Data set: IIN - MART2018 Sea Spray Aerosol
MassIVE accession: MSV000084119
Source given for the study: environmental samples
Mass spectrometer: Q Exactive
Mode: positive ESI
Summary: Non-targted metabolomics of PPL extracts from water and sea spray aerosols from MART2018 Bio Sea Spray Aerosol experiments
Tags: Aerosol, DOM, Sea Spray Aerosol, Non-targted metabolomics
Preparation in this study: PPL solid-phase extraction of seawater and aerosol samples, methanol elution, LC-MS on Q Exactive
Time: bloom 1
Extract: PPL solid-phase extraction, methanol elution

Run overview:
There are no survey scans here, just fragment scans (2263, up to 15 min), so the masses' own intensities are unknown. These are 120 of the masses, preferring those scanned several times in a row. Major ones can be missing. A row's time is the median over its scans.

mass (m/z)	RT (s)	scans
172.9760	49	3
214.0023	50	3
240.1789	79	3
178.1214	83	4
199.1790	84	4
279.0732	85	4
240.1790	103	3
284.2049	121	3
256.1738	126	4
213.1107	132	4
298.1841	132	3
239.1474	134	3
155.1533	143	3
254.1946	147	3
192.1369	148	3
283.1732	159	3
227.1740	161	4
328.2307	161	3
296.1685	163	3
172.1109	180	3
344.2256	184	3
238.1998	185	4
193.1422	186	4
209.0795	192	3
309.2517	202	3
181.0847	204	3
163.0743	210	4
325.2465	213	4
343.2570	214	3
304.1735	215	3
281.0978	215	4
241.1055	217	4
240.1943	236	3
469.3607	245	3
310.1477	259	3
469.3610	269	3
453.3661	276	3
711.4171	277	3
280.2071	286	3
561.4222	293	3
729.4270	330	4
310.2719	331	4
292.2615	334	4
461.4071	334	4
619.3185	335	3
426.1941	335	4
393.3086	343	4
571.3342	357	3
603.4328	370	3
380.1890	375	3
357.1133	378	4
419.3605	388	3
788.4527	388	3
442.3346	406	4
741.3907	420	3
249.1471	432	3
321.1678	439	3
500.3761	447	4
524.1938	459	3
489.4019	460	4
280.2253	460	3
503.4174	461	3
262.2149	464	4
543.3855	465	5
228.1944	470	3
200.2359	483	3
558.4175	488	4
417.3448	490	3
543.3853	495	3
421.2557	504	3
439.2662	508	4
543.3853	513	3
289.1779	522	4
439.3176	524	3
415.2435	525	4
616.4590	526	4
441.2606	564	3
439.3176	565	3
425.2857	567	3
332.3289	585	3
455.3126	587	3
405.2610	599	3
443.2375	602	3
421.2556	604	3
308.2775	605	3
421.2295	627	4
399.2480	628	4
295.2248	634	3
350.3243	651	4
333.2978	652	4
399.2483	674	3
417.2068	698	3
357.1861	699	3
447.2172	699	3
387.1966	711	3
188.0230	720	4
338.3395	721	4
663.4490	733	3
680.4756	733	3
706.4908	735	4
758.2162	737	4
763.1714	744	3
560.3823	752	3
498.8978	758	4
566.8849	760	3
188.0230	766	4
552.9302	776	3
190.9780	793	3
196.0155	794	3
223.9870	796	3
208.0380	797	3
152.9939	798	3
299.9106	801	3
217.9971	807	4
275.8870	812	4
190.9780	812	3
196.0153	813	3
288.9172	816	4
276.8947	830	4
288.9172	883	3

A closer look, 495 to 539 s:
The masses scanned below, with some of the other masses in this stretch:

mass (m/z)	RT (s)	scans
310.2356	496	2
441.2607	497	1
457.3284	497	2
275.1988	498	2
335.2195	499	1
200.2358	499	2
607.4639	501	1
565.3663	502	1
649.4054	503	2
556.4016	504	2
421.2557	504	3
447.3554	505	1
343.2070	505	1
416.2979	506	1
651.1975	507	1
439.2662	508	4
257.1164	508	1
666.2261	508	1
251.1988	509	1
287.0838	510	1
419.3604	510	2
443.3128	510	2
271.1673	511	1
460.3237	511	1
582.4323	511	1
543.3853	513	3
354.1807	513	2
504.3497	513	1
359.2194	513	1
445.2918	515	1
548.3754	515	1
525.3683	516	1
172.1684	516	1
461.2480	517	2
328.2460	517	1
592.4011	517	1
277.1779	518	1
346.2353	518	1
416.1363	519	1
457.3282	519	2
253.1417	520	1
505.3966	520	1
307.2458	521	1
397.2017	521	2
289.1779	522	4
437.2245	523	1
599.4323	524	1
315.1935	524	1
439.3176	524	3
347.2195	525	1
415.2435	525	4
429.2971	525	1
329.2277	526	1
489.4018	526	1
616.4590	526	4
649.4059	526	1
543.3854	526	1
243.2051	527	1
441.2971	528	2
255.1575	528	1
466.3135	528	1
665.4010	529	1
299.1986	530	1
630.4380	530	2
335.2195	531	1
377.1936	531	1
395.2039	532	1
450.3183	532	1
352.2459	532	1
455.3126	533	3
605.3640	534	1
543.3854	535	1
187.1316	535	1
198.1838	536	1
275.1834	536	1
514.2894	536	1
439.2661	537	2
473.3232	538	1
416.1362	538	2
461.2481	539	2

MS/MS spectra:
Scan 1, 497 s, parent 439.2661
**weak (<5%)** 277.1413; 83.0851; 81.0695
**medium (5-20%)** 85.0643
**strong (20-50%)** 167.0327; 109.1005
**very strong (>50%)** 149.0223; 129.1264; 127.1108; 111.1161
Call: Composition C24H39O7+; not identified further.
Peak formulas, by exact mass:
83.0851: C6H11+
85.0643: C5H9O+
109.1005: C8H13+
111.1161: C8H15+
127.1108: C8H15O+
129.1264: C8H17O+
149.0223: C8H5O3+
167.0327: C8H7O4+
277.1413: C16H21O4+

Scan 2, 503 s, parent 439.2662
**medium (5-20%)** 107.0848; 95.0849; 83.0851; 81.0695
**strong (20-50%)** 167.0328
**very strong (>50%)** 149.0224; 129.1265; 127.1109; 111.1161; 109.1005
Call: Likely formula C24H38O7 ([M+H]+, ion C24H39O7+).
Peak formulas, by exact mass:
81.0695: C6H9+
83.0851: C6H11+
95.0849: C7H11+
107.0848: C8H11+
109.1005: C8H13+
111.1161: C8H15+
127.1109: C8H15O+
129.1265: C8H17O+
149.0224: C8H5O3+
167.0328: C8H7O4+

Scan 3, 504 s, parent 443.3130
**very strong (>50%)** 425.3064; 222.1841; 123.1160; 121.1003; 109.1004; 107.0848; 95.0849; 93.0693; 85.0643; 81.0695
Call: By mass alone: 123.1160 C9H15+, 121.1003 C9H13+, 109.1004 C8H13+, 107.0848 C8H11+, 95.0849 C7H11+, 93.0693 C7H9+, 85.0643 C5H9O+, 81.0695 C6H9+.

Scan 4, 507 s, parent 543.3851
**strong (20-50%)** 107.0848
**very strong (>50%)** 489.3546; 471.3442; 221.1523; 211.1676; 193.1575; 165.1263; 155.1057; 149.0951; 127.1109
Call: Likely formula C30H54O8 ([M+H]+, ion C30H55O8+).
Peak formulas, by exact mass:
107.0848: C8H11+
127.1109: C8H15O+
149.0951: C10H13O+
155.1057: C9H15O2+
165.1263: C11H17O+
193.1575: C13H21O+
211.1676: C13H23O2+
221.1523: C14H21O2+
471.3442: C30H47O4+
489.3546: C30H49O5+ (loss of 3 H2O)

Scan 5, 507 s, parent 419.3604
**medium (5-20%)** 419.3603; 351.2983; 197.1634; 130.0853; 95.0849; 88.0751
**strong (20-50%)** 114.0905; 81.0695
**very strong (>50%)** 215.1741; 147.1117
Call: Likely formula C26H46N2O2 ([M+H]+, ion C26H47N2O2+).
Peak formulas, by exact mass:
81.0695: C6H9+
88.0751: C4H10NO+
95.0849: C7H11+
114.0905: C6H12NO+
130.0853: C6H12NO2+
147.1117: C6H15N2O2+
197.1634: C11H21N2O+
215.1741: C11H23N2O2+
351.2983: C21H39N2O2+ (loss of C5H8)
419.3603: C26H47N2O2+ (precursor)

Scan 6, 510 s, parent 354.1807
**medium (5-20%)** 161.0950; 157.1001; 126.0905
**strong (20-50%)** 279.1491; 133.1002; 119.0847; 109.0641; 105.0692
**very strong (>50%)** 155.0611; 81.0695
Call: Best ion formula, uncertain: C19H29ClNO3+.
Peak formulas, by exact mass:
81.0695: C6H9+
105.0692: C8H9+
109.0641: C7H9O+
119.0847: C9H11+
126.0905: C7H12NO+
133.1002: C10H13+
155.0611: C9H12Cl+
157.1001: C12H13+
161.0950: C11H13O+
279.1491: C17H24ClO+ (loss of C2H5NO2)

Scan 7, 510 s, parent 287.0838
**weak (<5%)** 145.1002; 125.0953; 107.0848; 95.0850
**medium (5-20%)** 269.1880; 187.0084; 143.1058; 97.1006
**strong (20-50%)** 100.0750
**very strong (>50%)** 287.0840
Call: By mass alone: 145.1002 C11H13+, 107.0848 C8H11+, 100.0750 C5H10NO+, 95.0850 C7H11+.

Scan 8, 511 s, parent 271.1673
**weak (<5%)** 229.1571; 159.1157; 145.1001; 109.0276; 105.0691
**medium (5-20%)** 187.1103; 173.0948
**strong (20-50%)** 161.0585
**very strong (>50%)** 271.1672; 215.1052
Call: Composition C18H23O2+; not identified further.
Peak formulas, by exact mass:
145.1001: C11H13+
161.0585: C10H9O2+
173.0948: C12H13O+ (loss of C6H10O)
187.1103: C13H15O+ (loss of C5H8O)
215.1052: C14H15O2+ (loss of C4H8)
229.1571: C16H21O+ (loss of C2H2O)
271.1672: C18H23O2+ (precursor)

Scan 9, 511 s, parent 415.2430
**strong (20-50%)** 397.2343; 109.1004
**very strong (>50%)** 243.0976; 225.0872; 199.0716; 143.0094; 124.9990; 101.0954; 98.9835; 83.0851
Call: [M+H]+ of C18H39O8P; probably bis(2-butoxyethyl) 2-(3-hydroxybutoxy)ethyl phosphate, CCCCOCCOP(=O)(OCCOCCCC)OCCOCCC(C)O or a near isomer.
Peak formulas, by exact mass:
83.0851: C6H11+
98.9835: H4O4P+
101.0954: C6H13O+
109.1004: C8H13+
124.9990: C2H6O4P+
143.0094: C2H8O5P+
199.0716: C6H16O5P+
225.0872: C8H18O5P+
243.0976: C8H20O6P+

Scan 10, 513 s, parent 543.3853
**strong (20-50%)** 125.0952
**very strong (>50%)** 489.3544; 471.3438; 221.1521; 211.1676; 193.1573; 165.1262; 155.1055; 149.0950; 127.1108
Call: Likely formula C30H54O8 ([M+H]+, ion C30H55O8+).
Peak formulas, by exact mass:
125.0952: C8H13O+
127.1108: C8H15O+
149.0950: C10H13O+
155.1055: C9H15O2+
165.1262: C11H17O+
193.1573: C13H21O+
211.1676: C13H23O2+
221.1521: C14H21O2+
471.3438: C30H47O4+
489.3544: C30H49O5+ (loss of 3 H2O)

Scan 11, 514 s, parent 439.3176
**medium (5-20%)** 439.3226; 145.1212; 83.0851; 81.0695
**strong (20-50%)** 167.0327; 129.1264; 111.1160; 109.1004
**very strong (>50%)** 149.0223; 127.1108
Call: Best ion formula, uncertain: C29H43O3+.
Peak formulas, by exact mass:
81.0695: C6H9+
83.0851: C6H11+
109.1004: C8H13+
111.1160: C8H15+
127.1108: C8H15O+
129.1264: C8H17O+
145.1212: C8H17O2+
149.0223: C8H5O3+
439.3226: C29H43O3+ (precursor)

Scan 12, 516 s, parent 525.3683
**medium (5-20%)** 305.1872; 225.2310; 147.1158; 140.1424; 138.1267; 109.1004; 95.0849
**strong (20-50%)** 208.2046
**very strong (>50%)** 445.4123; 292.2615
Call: Best ion formula, uncertain: C29H53N2O4S+.
Peak formulas, by exact mass:
95.0849: C7H11+
109.1004: C8H13+
138.1267: C9H16N+
140.1424: C9H18N+
147.1158: C11H15+
208.2046: C14H26N+
225.2310: C14H29N2+
292.2615: C19H34NO+
305.1872: C14H29N2O3S+
445.4123: C29H53N2O+ (loss of SO3)

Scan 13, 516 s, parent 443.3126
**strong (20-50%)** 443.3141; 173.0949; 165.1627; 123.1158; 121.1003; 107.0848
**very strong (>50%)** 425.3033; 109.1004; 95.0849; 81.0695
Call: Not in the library, but it fragments like 11-Keto-beta-boswellic acid (CC1CCC2(C)CCC3(C)C(=CC(=O)C4C5(C)CCC(O)C(C)(C(=O)O)C5CCC43C)C2C1C) offset by -28.0313 = -C2H4. Formula C28H42O4, [M+H]+. The link is tentative.
Peak formulas, by exact mass:
81.0695: C6H9+
95.0849: C7H11+
107.0848: C8H11+
109.1004: C8H13+
121.1003: C9H13+
123.1158: C9H15+
173.0949: C12H13O+
425.3033: C28H41O3+ (loss of H2O)
443.3141: C28H43O4+ (precursor)

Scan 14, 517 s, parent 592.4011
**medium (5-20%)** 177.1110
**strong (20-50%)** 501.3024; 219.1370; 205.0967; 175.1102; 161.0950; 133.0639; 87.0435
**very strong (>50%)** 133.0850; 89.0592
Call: Likely formula C30H54O10 ([M+NH4]+, ion C30H58NO10+).
Peak formulas, by exact mass:
87.0435: C4H7O2+
89.0592: C4H9O2+
133.0639: C9H9O+
133.0850: C6H13O3+
161.0950: C11H13O+
175.1102: C12H15O+
177.1110: C8H17O4+
219.1370: C14H19O2+

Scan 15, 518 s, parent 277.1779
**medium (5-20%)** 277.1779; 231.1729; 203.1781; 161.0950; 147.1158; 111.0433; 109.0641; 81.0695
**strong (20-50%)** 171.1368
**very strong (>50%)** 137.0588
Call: Composition C17H25O3+; not identified further.
Peak formulas, by exact mass:
81.0695: C6H9+
109.0641: C7H9O+
111.0433: C6H7O2+
137.0588: C8H9O2+
147.1158: C11H15+
161.0950: C11H13O+
171.1368: C10H19O2+
203.1781: C15H23+ (loss of C2H2O3)
231.1729: C16H23O+ (loss of CH2O2)
277.1779: C17H25O3+ (precursor)

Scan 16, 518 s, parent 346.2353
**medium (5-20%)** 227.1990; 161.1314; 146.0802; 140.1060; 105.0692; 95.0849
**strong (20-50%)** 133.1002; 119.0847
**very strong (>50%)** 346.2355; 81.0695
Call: Composition C21H32NO3+; not identified further.
Peak formulas, by exact mass:
81.0695: C6H9+
95.0849: C7H11+
105.0692: C8H9+
119.0847: C9H11+
133.1002: C10H13+
140.1060: C8H14NO+
146.0802: C6H12NO3+
161.1314: C12H17+
227.1990: C14H27O2+
346.2355: C21H32NO3+ (precursor)

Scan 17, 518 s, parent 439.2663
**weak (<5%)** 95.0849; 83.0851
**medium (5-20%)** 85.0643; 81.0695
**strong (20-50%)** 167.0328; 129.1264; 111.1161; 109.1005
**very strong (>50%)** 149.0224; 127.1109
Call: Likely formula C24H38O7 ([M+H]+, ion C24H39O7+).
Peak formulas, by exact mass:
81.0695: C6H9+
83.0851: C6H11+
85.0643: C5H9O+
95.0849: C7H11+
109.1005: C8H13+
111.1161: C8H15+
127.1109: C8H15O+
129.1264: C8H17O+
149.0224: C8H5O3+
167.0328: C8H7O4+

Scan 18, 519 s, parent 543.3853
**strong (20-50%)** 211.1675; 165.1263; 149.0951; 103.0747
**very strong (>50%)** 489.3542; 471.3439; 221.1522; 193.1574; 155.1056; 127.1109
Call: Likely formula C30H54O8 ([M+H]+, ion C30H55O8+).
Peak formulas, by exact mass:
103.0747: C5H11O2+
127.1109: C8H15O+
149.0951: C10H13O+
155.1056: C9H15O2+
165.1263: C11H17O+
193.1574: C13H21O+
211.1675: C13H23O2+
221.1522: C14H21O2+
471.3439: C30H47O4+
489.3542: C30H49O5+ (loss of 3 H2O)

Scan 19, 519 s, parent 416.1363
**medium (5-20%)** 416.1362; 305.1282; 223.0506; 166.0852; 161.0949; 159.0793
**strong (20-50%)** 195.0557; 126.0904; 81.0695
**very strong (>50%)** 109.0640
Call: Best ion formula, uncertain: C20H28Cl2NO4+.
Peak formulas, by exact mass:
81.0695: C6H9+
109.0640: C7H9O+
126.0904: C7H12NO+
159.0793: C11H11O+
161.0949: C11H13O+
166.0852: C9H12NO2+
195.0557: C11H12ClO+
223.0506: C12H12ClO2+
305.1282: C18H22ClO2+
416.1362: C20H28Cl2NO4+ (precursor)

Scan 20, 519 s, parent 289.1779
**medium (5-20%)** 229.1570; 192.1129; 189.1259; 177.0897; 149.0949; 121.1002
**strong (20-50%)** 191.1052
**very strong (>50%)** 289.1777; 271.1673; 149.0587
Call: Composition C18H25O3+; not identified further.
Peak formulas, by exact mass:
121.1002: C9H13+
149.0587: C9H9O2+
149.0949: C10H13O+
177.0897: C11H13O2+
189.1259: C13H17O+
191.1052: C12H15O2+ (loss of C6H10O)
229.1570: C16H21O+ (loss of C2H4O2)
271.1673: C18H23O2+ (loss of H2O)
289.1777: C18H25O3+ (precursor)

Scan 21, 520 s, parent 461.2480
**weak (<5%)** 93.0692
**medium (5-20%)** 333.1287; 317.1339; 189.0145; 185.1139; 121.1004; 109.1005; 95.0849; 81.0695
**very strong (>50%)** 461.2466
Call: Likely formula C24H38O7 ([M+Na]+, ion C24H38NaO7+).
Peak formulas, by exact mass:
81.0695: C6H9+
93.0692: C7H9+
95.0849: C7H11+
109.1005: C8H13+
121.1004: C9H13+
185.1139: C8H18NaO3+
189.0145: C8H6NaO4+
317.1339: C16H22NaO5+
333.1287: C16H22NaO6+
461.2466: C24H38NaO7+ (precursor)

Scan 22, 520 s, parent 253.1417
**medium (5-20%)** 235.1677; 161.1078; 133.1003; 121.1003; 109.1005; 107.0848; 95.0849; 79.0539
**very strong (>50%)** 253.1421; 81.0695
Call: Composition C14H21O4+; not identified further.
Peak formulas, by exact mass:
79.0539: C6H7+
81.0695: C6H9+
95.0849: C7H11+
107.0848: C8H11+
109.1005: C8H13+
121.1003: C9H13+
133.1003: C10H13+
253.1421: C14H21O4+ (precursor)

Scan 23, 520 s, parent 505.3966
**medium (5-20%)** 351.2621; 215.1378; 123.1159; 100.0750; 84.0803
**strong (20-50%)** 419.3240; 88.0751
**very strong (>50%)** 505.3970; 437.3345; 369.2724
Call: Composition C30H53N2O4+; not identified further.
Peak formulas, by exact mass:
84.0803: C5H10N+
88.0751: C4H10NO+
100.0750: C5H10NO+
123.1159: C9H15+
215.1378: C10H19N2O3+
351.2621: C20H35N2O3+
369.2724: C20H37N2O4+
419.3240: C25H43N2O3+ (loss of C5H10O)
437.3345: C25H45N2O4+ (loss of C5H8)
505.3970: C30H53N2O4+ (precursor)

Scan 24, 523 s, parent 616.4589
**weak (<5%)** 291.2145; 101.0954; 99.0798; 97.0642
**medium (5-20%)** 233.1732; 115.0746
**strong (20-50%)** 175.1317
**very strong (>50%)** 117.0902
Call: PPG (10), CC(O)COC(C)COC(C)COC(C)COC(C)COC(C)COC(C)COC(C)COC(C)COC(C)CO or a close isomer (C30H62O11, [M+NH4]+).
Peak formulas, by exact mass:
99.0798: C6H11O+
101.0954: C6H13O+
115.0746: C6H11O2+
117.0902: C6H13O2+
175.1317: C9H19O3+
233.1732: C12H25O4+
291.2145: C15H31O5+
Candidates for C30H62O11 [M+NH4]+, with the chance of each:
PPG (10), CC(O)COC(C)COC(C)COC(C)COC(C)COC(C)COC(C)COC(C)COC(C)COC(C)CO 0.48
CC(O)COC(C)COC(C)COC(C)COC(C)COCC(C)OCC(C)OCC(C)OCC(C)OCC(C)O 0.10
something else 0.42

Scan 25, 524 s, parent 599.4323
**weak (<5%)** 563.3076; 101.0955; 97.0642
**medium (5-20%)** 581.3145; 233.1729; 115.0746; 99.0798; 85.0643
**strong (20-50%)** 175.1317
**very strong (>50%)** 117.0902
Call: Appears at about the same time as scan 24, and together they fit one molecule, C30H62O11, as [M+NH4]+ there and [M+H]+ here. PPG (10), CC(O)COC(C)COC(C)COC(C)COC(C)COC(C)COC(C)COC(C)COC(C)COC(C)CO or a close isomer (C30H62O11, [M+H]+).
Peak formulas, by exact mass:
85.0643: C5H9O+
97.0642: C6H9O+
99.0798: C6H11O+
101.0955: C6H13O+
115.0746: C6H11O2+
117.0902: C6H13O2+
175.1317: C9H19O3+
233.1729: C12H25O4+
Candidates for C30H62O11 [M+H]+, with the chance of each:
PPG (10), CC(O)COC(C)COC(C)COC(C)COC(C)COC(C)COC(C)COC(C)COC(C)COC(C)CO 0.49
CC(O)COC(C)COC(C)COC(C)COC(C)COCC(C)OCC(C)OCC(C)OCC(C)OCC(C)O 0.09
something else 0.42

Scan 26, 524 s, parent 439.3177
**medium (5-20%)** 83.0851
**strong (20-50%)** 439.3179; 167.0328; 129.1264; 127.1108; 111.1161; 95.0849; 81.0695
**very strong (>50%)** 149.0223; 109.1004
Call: Best ion formula, uncertain: C29H43O3+.
Peak formulas, by exact mass:
81.0695: C6H9+
83.0851: C6H11+
95.0849: C7H11+
109.1004: C8H13+
111.1161: C8H15+
127.1108: C8H15O+
129.1264: C8H17O+
149.0223: C8H5O3+
439.3179: C29H43O3+ (precursor)

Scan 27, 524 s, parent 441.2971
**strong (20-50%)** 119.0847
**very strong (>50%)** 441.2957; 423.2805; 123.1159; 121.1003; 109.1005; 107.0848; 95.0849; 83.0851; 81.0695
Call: Best ion formula, uncertain: C28H41O4+.
Peak formulas, by exact mass:
81.0695: C6H9+
83.0851: C6H11+
95.0849: C7H11+
107.0848: C8H11+
109.1005: C8H13+
119.0847: C9H11+
121.1003: C9H13+
123.1159: C9H15+
441.2957: C28H41O4+ (precursor)

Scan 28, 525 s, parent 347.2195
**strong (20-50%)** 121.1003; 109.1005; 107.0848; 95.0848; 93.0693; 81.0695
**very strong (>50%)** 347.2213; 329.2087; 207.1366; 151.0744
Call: Composition C21H31O4+; not identified further.
Peak formulas, by exact mass:
81.0695: C6H9+
93.0693: C7H9+
95.0848: C7H11+
107.0848: C8H11+
109.1005: C8H13+
121.1003: C9H13+
151.0744: C9H11O2+
207.1366: C13H19O2+
329.2087: C21H29O3+ (loss of H2O)
347.2213: C21H31O4+ (precursor)

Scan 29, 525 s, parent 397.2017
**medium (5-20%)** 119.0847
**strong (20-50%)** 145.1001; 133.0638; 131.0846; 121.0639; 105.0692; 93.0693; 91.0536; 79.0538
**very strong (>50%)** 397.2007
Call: Ranked ion formulas (unconfirmed): C21H33O5S+ 0.80; C24H30ClN2O+ 0.12. Under C21H33O5S+: assigned product ions: 145.1001 C11H13+, 133.0638 C9H9O+, 131.0846 C10H11+, 121.0639 C8H9O+, 119.0847 C9H11+, 105.0692 C8H9+, 93.0693 C7H9+, 91.0536 C7H7+, 79.0538 C6H7+.

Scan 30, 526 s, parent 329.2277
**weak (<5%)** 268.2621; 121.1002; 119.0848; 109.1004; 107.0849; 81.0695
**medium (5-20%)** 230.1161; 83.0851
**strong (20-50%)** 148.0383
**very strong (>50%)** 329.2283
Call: Composition C16H34NaO5+; not identified further. This ion alone may not settle the call.

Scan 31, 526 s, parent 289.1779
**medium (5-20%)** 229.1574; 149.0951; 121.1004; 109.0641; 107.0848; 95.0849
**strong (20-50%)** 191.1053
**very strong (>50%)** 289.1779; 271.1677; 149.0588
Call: Likely formula C18H24O3 ([M+H]+, ion C18H25O3+).
Peak formulas, by exact mass:
95.0849: C7H11+
107.0848: C8H11+
109.0641: C7H9O+
121.1004: C9H13+
149.0588: C9H9O2+
149.0951: C10H13O+
191.1053: C12H15O2+ (loss of C6H10O)
229.1574: C16H21O+ (loss of C2H4O2)
271.1677: C18H23O2+ (loss of H2O)
289.1779: C18H25O3+ (precursor)

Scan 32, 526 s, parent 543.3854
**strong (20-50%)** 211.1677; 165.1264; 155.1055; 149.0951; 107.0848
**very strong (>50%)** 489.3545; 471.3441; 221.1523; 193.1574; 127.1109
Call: Likely formula C30H54O8 ([M+H]+, ion C30H55O8+).
Peak formulas, by exact mass:
107.0848: C8H11+
127.1109: C8H15O+
149.0951: C10H13O+
155.1055: C9H15O2+
165.1264: C11H17O+
193.1574: C13H21O+
211.1677: C13H23O2+
221.1523: C14H21O2+
471.3441: C30H47O4+
489.3545: C30H49O5+ (loss of 3 H2O)

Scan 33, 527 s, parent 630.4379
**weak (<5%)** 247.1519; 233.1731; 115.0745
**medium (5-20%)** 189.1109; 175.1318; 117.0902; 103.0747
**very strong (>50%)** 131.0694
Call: Likely formula C30H60O12 ([M+NH4]+, ion C30H64NO12+).
Peak formulas, by exact mass:
103.0747: C5H11O2+
117.0902: C6H13O2+
131.0694: C6H11O3+
175.1318: C9H19O3+
189.1109: C9H17O4+
Candidates for C30H60O12 [M+NH4]+, with the chance of each:
CC(O)COC(C)COC(C)COC(C)COC(C)COC(C)COC(C)COC(C)COC(C)COC(C)C(=O)O (in silico) 0.09
CC(O)COC(C)COC(C)COC(C)COC(C)COC(C)COC(C)COC(C)COC(C)COCCC(=O)O 0.06
something else 0.85

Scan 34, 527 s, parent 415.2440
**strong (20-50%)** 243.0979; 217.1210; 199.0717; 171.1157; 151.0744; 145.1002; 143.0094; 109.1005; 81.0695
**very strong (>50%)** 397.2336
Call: Composition C25H35O5+; not identified further.
Peak formulas, by exact mass:
81.0695: C6H9+
109.1005: C8H13+
145.1002: C11H13+
151.0744: C9H11O2+
171.1157: C13H15+
217.1210: C14H17O2+
397.2336: C25H33O4+ (loss of H2O)

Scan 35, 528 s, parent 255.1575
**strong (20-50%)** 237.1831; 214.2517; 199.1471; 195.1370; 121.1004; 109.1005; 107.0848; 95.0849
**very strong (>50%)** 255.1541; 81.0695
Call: Ranked ion formulas (unconfirmed): C14H23O4+ 0.44. Precursor loses C2H4O2 to 195.1370, C6H10O4 to 109.1005. By mass alone: 121.1004 C9H13+, 109.1005 C8H13+, 107.0848 C8H11+, 95.0849 C7H11+, 81.0695 C6H9+.

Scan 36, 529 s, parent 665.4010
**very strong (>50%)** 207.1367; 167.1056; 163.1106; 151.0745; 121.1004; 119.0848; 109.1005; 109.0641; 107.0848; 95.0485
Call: Formula C40H56O8 ([M+H]+), rings plus double bonds: 13. No structure assigned.
Peak formulas, by exact mass:
95.0485: C6H7O+
107.0848: C8H11+
109.0641: C7H9O+
109.1005: C8H13+
119.0848: C9H11+
121.1004: C9H13+
151.0745: C9H11O2+
163.1106: C11H15O+
167.1056: C10H15O2+
207.1367: C13H19O2+

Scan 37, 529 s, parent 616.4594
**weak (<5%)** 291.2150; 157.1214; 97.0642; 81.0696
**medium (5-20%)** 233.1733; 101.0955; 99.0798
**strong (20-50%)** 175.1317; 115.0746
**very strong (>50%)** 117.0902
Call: PPG (10), CC(O)COC(C)COC(C)COC(C)COC(C)COC(C)COC(C)COC(C)COC(C)COC(C)CO or a close isomer (C30H62O11, [M+NH4]+). Class: Organooxygen compounds.
Peak formulas, by exact mass:
99.0798: C6H11O+
101.0955: C6H13O+
115.0746: C6H11O2+
117.0902: C6H13O2+
175.1317: C9H19O3+
233.1733: C12H25O4+
291.2150: C15H31O5+
Candidates for C30H62O11 [M+NH4]+, with the chance of each:
PPG (10), CC(O)COC(C)COC(C)COC(C)COC(C)COC(C)COC(C)COC(C)COC(C)COC(C)CO 0.48
CC(O)COC(C)COC(C)COC(C)COC(C)COCC(C)OCC(C)OCC(C)OCC(C)OCC(C)O 0.10
something else 0.42

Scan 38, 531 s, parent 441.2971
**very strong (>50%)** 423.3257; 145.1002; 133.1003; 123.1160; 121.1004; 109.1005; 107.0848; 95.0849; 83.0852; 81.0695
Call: Composition C28H41O4+; not identified further.
Peak formulas, by exact mass:
81.0695: C6H9+
83.0852: C6H11+
95.0849: C7H11+
107.0848: C8H11+
109.1005: C8H13+
121.1004: C9H13+
123.1160: C9H15+
133.1003: C10H13+
145.1002: C11H13+

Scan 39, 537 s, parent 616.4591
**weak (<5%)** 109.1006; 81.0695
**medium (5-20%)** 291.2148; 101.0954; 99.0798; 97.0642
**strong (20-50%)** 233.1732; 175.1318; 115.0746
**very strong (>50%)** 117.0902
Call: PPG (10), CC(O)COC(C)COC(C)COC(C)COC(C)COC(C)COC(C)COC(C)COC(C)COC(C)CO or a close isomer (C30H62O11, [M+NH4]+).
Peak formulas, by exact mass:
81.0695: C6H9+
97.0642: C6H9O+
99.0798: C6H11O+
101.0954: C6H13O+
109.1006: C8H13+
115.0746: C6H11O2+
117.0902: C6H13O2+
175.1318: C9H19O3+
233.1732: C12H25O4+
291.2148: C15H31O5+
Candidates for C30H62O11 [M+NH4]+, with the chance of each:
PPG (10), CC(O)COC(C)COC(C)COC(C)COC(C)COC(C)COC(C)COC(C)COC(C)COC(C)CO 0.47
CC(O)COC(C)COC(C)COC(C)COC(C)COCC(C)OCC(C)OCC(C)OCC(C)OCC(C)O 0.10
something else 0.43

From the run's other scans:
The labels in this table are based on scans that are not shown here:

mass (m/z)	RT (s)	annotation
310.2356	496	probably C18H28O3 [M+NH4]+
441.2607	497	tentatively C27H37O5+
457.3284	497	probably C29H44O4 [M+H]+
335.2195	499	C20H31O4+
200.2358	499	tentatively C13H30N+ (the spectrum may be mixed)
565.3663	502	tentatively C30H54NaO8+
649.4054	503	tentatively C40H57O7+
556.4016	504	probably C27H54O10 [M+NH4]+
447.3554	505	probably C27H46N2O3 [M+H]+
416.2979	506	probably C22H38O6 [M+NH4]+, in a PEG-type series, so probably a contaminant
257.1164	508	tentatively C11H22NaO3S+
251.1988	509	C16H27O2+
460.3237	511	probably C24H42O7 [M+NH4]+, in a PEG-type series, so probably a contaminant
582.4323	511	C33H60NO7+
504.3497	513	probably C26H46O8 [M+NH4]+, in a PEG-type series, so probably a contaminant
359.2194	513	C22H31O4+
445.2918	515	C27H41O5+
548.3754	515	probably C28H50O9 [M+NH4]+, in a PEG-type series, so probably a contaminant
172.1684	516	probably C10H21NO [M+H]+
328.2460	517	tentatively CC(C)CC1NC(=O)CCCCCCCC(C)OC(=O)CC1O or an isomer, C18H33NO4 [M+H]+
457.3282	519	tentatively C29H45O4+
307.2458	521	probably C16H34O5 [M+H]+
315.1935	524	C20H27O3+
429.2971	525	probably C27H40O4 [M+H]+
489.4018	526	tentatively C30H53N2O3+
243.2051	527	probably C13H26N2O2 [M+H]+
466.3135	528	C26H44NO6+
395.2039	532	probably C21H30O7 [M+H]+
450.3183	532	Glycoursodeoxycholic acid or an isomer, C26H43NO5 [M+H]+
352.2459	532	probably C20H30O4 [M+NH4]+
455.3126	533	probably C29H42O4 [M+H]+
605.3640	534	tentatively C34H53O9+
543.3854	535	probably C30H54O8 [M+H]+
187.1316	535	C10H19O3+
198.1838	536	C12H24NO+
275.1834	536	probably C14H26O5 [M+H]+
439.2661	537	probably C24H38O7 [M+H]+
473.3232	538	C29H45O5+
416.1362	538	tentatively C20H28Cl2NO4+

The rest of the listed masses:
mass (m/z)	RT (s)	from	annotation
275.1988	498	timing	probably [M+H-H2O]+ of the molecule that gives 310.2356 (C18H28O3)
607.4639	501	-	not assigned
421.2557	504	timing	probably [M+H-H2O]+ of the molecule that gives 439.2662 (C24H38O7)
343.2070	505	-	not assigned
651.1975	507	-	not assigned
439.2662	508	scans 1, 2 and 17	probably C24H38O7 [M+H]+
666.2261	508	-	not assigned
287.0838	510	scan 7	not assigned
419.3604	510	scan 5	probably C26H46N2O2 [M+H]+
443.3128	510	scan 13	probably C28H42O4 [M+H]+
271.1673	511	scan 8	C18H23O2+
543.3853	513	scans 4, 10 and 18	probably C30H54O8 [M+H]+
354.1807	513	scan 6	tentatively C19H29ClNO3+
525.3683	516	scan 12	tentatively C29H53N2O4S+
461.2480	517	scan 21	probably C24H38O7 [M+Na]+
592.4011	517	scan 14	probably C30H54O10 [M+NH4]+, in a PEG-type series, so probably a contaminant
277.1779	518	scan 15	C17H25O3+
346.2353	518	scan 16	C21H32NO3+
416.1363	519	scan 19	tentatively C20H28Cl2NO4+
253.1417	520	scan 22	C14H21O4+
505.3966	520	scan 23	C30H53N2O4+
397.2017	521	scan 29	not assigned
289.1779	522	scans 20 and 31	probably C18H24O3 [M+H]+
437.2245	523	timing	probably [M+Na]+ of the molecule that gives 415.2435 (C18H39O8P), usually a lab contaminant
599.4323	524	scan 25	PPG (10) or an isomer, C30H62O11 [M+H]+, usually a lab contaminant
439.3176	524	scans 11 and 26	tentatively C29H43O3+
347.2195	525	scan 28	C21H31O4+
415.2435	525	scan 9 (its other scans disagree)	likely bis(2-butoxyethyl) 2-(3-hydroxybutoxy)ethyl phosphate or an isomer, C18H39O8P [M+H]+, usually a lab contaminant
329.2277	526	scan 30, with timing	probably [M+Na]+ of the molecule that gives 307.2458 (C16H34O5)
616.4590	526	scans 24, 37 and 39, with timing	probably [M+NH4]+ of the molecule that gives 599.4323 (PPG (10) or an isomer), usually a lab contaminant
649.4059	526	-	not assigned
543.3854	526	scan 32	probably C30H54O8 [M+H]+
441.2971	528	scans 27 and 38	tentatively C28H41O4+
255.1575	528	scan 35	not assigned
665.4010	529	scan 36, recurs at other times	probably C40H56O8 [M+H]+ (perhaps background, or a peak's tail)
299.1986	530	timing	probably [M+H-2H2O]+ of the molecule that gives 352.2459 (C20H30O4)
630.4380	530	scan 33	probably C30H60O12 [M+NH4]+
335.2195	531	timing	probably [M+H]+ of the molecule that gives 352.2459 (C20H30O4)
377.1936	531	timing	probably [M+H-H2O]+ of the molecule that gives 395.2039 (C21H30O7)
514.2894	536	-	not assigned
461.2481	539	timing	probably [M+Na]+ of the molecule that gives 439.2661 (C24H38O7)

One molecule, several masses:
- At 496 s, 2 masses probably come from one molecule, C18H28O3: 310.2356 [M+NH4]+ and 275.1988 [M+H-H2O]+.
- At 508 s, 2 masses probably come from one molecule, C24H38O7: 439.2662 [M+H]+ and 421.2557 [M+H-H2O]+.
- At 521 s, 2 masses probably come from one molecule, C16H34O5: 307.2458 [M+H]+ and 329.2277 [M+Na]+.
- At 524 s, 2 masses probably come from one molecule, PPG (10) or an isomer (C30H62O11), usually a lab contaminant: 599.4323 [M+H]+ and 616.4590 [M+NH4]+.
- At 525 s, 2 masses probably come from one molecule, likely bis(2-butoxyethyl) 2-(3-hydroxybutoxy)ethyl phosphate or an isomer (C18H39O8P), usually a lab contaminant: 415.2435 [M+H]+ and 437.2245 [M+Na]+.
- At 532 s, 2 masses probably come from one molecule, C21H30O7: 395.2039 [M+H]+ and 377.1936 [M+H-H2O]+.
- At 532 s, 3 masses probably come from one molecule, C20H30O4: 352.2459 [M+NH4]+, 335.2195 [M+H]+ and 299.1986 [M+H-2H2O]+.
- At 537 s, 2 masses probably come from one molecule, C24H38O7: 439.2661 [M+H]+ and 461.2481 [M+Na]+.